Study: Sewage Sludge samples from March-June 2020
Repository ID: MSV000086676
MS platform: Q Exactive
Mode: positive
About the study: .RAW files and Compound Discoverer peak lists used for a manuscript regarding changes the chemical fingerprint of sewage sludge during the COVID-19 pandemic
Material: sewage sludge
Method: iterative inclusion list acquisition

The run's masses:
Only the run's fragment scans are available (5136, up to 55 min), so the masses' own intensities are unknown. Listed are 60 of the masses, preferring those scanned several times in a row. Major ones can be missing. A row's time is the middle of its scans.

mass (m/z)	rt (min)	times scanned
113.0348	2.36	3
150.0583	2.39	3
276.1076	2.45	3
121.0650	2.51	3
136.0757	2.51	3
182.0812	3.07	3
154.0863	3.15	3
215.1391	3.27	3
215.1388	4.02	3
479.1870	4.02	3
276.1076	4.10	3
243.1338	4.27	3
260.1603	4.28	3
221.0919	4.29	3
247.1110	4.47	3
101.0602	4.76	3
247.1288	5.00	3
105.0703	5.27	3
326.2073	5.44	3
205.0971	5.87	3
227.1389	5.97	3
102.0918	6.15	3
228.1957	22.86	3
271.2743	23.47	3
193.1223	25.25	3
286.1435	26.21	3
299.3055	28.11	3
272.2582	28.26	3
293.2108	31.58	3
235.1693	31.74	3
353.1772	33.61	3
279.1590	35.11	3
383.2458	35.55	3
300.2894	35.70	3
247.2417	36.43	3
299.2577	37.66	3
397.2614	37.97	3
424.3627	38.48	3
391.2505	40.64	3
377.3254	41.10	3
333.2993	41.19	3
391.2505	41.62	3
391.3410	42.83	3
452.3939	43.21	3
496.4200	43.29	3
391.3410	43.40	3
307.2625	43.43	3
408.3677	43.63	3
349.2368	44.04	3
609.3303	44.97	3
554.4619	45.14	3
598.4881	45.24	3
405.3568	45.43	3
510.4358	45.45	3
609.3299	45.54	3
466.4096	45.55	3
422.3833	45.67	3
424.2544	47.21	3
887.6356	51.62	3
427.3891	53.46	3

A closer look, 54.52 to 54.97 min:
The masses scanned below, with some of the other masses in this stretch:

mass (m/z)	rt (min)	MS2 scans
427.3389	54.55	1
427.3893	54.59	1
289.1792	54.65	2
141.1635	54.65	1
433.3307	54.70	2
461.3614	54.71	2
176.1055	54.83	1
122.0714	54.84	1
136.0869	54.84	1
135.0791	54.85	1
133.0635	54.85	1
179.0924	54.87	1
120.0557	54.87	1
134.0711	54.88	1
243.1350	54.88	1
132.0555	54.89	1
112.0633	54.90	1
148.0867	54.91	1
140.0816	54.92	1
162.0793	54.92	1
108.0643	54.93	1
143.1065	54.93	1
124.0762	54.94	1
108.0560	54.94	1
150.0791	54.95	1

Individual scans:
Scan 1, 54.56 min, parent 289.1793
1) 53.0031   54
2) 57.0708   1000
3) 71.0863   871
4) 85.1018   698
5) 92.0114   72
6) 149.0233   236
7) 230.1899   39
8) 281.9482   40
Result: Best ion formula, uncertain: C18H25O3+. This ion alone may not settle the call.
Assigned peaks: 149.0233 C8H5O3+; 85.1018 C6H13+; 71.0863 C5H11+; 57.0708 C4H9+; 53.0031 C3HO+

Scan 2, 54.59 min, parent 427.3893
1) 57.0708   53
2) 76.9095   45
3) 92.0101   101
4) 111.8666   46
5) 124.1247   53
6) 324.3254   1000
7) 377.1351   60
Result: Best ion formula, uncertain: C25H51N2O3+. A better scan would help confirm this.

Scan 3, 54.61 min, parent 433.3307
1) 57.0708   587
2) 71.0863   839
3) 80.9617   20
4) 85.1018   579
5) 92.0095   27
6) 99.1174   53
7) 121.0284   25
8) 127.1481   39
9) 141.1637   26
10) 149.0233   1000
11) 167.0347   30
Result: Ion C27H45O4+, likely [M+H]+ of C27H44O4; structure open.
Assigned peaks: 149.0233 C8H5O3+; 99.1174 C7H15+; 85.1018 C6H13+; 71.0863 C5H11+; 57.0708 C4H9+
Structure candidates for C27H44O4 [M+H]+, most likely first: CC(C)CCCCCCCOC(=O)c1ccccc1C(=O)OCCCCCCC(C)C: 0.14; 2-O-decyl 1-O-nonyl benzene-1,2-dicarboxylate, CCCCCCCCCCOC(=O)c1ccccc1C(=O)OCCCCCCCCC: 0.09; something else: 0.77

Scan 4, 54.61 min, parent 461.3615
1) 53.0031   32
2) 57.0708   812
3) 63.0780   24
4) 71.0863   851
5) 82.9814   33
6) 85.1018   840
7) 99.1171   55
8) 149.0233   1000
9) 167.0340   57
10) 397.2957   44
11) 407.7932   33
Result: Tentatively CC(C)CCCCCCCCOC(=O)c1ccccc1C(=O)OCCCCCCCC(C)C or a related isomer (C29H48O4, [M+H]+). Likely class: Benzene and substituted derivatives.
Assigned peaks: 167.0340 C8H7O4+; 149.0233 C8H5O3+; 99.1171 C7H15+; 85.1018 C6H13+; 71.0863 C5H11+; 57.0708 C4H9+
Structure candidates for C29H48O4 [M+H]+, most likely first: CC(C)CCCCCCCCOC(=O)c1ccccc1C(=O)OCCCCCCCC(C)C: 0.16; 1-O-decyl 2-O-undecyl benzene-1,2-dicarboxylate, CCCCCCCCCCCOC(=O)c1ccccc1C(=O)OCCCCCCCCCC: 0.08; CC(C)CCCCCCCCCCOC(=O)c1ccccc1C(=O)OCCCCCC(C)C: 0.05; 1-O-decyl 2-O-(9-methyldecyl) benzene-1,2-dicarboxylate, CCCCCCCCCCOC(=O)c1ccccc1C(=O)OCCCCCCCCC(C)C: 0.04; 2-O-(8-methylnonyl) 1-O-undecyl benzene-1,2-dicarboxylate, CCCCCCCCCCCOC(=O)c1ccccc1C(=O)OCCCCCCCC(C)C: 0.03; something else: 0.64

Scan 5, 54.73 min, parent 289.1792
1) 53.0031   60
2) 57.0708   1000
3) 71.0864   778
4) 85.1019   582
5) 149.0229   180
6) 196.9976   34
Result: Best ion formula, uncertain: C18H25O3+. This ion alone may not settle the call.
Assigned peaks: 149.0229 C8H5O3+; 85.1019 C6H13+; 71.0864 C5H11+; 57.0708 C4H9+; 53.0031 C3HO+

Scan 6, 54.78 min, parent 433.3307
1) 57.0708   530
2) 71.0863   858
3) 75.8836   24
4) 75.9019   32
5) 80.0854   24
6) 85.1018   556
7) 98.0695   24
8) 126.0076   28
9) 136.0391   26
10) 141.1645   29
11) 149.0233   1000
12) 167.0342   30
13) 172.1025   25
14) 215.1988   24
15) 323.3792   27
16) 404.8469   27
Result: Ion C27H45O4+, likely [M+H]+ of C27H44O4; structure open.
Assigned peaks: 149.0233 C8H5O3+; 85.1018 C6H13+; 71.0863 C5H11+; 57.0708 C4H9+
Structure candidates for C27H44O4 [M+H]+, most likely first: CC(C)CCCCCCCOC(=O)c1ccccc1C(=O)OCCCCCCC(C)C: 0.14; 2-O-decyl 1-O-nonyl benzene-1,2-dicarboxylate, CCCCCCCCCCOC(=O)c1ccccc1C(=O)OCCCCCCCCC: 0.09; something else: 0.77

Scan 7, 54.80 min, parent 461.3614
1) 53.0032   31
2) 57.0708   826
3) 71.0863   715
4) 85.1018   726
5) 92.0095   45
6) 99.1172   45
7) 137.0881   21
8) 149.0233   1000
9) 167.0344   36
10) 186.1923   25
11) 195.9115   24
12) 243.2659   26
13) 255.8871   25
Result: Tentatively CC(C)CCCCCCCCOC(=O)c1ccccc1C(=O)OCCCCCCCC(C)C or a related isomer (C29H48O4, [M+H]+). Likely class: Benzene and substituted derivatives.
Assigned peaks: 149.0233 C8H5O3+; 99.1172 C7H15+; 85.1018 C6H13+; 71.0863 C5H11+; 57.0708 C4H9+
Structure candidates for C29H48O4 [M+H]+, most likely first: CC(C)CCCCCCCCOC(=O)c1ccccc1C(=O)OCCCCCCCC(C)C: 0.16; 1-O-decyl 2-O-undecyl benzene-1,2-dicarboxylate, CCCCCCCCCCCOC(=O)c1ccccc1C(=O)OCCCCCCCCCC: 0.08; CC(C)CCCCCCCCCCOC(=O)c1ccccc1C(=O)OCCCCCC(C)C: 0.05; 1-O-decyl 2-O-(9-methyldecyl) benzene-1,2-dicarboxylate, CCCCCCCCCCOC(=O)c1ccccc1C(=O)OCCCCCCCCC(C)C: 0.04; 2-O-(8-methylnonyl) 1-O-undecyl benzene-1,2-dicarboxylate, CCCCCCCCCCCOC(=O)c1ccccc1C(=O)OCCCCCCCC(C)C: 0.03; something else: 0.64

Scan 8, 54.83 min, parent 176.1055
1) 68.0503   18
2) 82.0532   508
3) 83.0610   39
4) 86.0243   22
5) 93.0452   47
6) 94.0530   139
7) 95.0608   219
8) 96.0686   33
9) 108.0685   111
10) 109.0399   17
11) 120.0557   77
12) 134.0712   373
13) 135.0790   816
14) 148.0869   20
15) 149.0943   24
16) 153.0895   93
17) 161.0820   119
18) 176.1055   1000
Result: Small ions: 134.0712 C7H8N3+, 120.0557 C6H6N3+.

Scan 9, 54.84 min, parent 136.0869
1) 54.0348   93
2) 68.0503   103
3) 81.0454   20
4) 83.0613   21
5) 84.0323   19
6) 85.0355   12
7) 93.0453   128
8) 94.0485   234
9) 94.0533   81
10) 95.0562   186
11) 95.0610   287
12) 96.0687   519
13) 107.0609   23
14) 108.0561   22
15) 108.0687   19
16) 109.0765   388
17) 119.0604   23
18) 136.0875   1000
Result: The ion is C7H10N3+.
Assigned peaks: 136.0875 C7H10N3+ precursor; 119.0604 C7H7N2+ (loss of NH3); 109.0765 C6H9N2+ (loss of HCN); 108.0561 C5H6N3+ (loss of C2H4); 107.0609 C6H7N2+ (loss of CH3N); 95.0610 C5H7N2+ (loss of C2H3N); 94.0533 C5H6N2+•; 93.0453 C5H5N2+ (loss of C2H5N); 83.0613 C4H7N2+ (loss of C3H3N); 68.0503 C4H6N+ (loss of C3H4N2); 54.0348 C3H4N+ (loss of C4H6N2)

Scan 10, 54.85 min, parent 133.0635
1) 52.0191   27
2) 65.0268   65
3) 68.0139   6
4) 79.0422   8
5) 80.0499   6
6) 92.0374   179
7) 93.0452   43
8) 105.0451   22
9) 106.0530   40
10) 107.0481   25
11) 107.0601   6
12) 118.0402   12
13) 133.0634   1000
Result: Mass differences fit HCN to 106.0530. Small ions: 118.0402 C6H4N3+, 105.0451 C6H5N2+, 93.0452 C5H5N2+.

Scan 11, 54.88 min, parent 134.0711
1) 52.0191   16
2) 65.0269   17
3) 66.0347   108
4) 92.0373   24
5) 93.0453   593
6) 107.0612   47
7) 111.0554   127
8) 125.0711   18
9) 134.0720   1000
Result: The ion is C7H8N3+.
Assigned peaks: 134.0720 C7H8N3+ precursor; 107.0612 C6H7N2+ (loss of HCN); 93.0453 C5H5N2+ (loss of C2H3N); 66.0347 C4H4N+ (loss of C3H4N2)

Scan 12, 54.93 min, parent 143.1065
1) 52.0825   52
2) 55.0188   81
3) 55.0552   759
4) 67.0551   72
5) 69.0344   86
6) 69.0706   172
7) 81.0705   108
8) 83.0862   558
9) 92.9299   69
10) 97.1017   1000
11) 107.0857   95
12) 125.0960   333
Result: Tentatively gamma-Octanolactone, CCCCC1CCC(=O)O1 or a related isomer (C8H14O2, [M+H]+).
Assigned peaks: 125.0960 C8H13O+ (loss of H2O); 107.0857 C8H11+ (loss of 2 H2O); 97.1017 C7H13+ (loss of CH2O2); 83.0862 C6H11+ (loss of C2H4O2); 81.0705 C6H9+ (loss of C2H6O2); 69.0706 C5H9+ (loss of C3H6O2); 69.0344 C4H5O+ (loss of C4H10O); 67.0551 C5H7+ (loss of C3H8O2); 55.0552 C4H7+ (loss of C4H8O2); 55.0188 C3H3O+ (loss of C5H12O)
Structure candidates for C8H14O2 [M+H]+, most likely first: gamma-Octanolactone, CCCCC1CCC(=O)O1: 0.49; CCCC1CCCC(=O)O1: 0.17; something else: 0.34

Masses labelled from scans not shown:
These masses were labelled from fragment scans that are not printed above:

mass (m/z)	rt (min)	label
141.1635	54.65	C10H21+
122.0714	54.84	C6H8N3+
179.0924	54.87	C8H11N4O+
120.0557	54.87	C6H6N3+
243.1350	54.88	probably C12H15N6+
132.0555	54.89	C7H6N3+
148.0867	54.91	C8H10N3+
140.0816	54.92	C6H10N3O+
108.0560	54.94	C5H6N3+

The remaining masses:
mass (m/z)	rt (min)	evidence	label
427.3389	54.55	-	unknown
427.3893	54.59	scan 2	tentatively C25H51N2O3+
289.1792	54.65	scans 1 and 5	tentatively C18H25O3+
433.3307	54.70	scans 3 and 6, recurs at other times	probably C27H44O4 [M+H]+ (perhaps background, or a peak's tail)
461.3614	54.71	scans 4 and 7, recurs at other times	tentatively CC(C)CCCCCCCCOC(=O)c1ccccc1C(=O)OCCCCCCCC(C)C or an isomer, C29H48O4 [M+H]+, usually a lab contaminant (perhaps background, or a peak's tail)
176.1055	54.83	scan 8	unknown
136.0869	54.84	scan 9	C7H10N3+
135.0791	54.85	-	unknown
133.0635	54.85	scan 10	unknown
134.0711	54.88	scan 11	C7H8N3+
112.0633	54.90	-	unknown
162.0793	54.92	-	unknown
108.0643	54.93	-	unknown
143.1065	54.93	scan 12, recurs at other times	tentatively gamma-Octanolactone or an isomer, C8H14O2 [M+H]+ (perhaps background, or a peak's tail)
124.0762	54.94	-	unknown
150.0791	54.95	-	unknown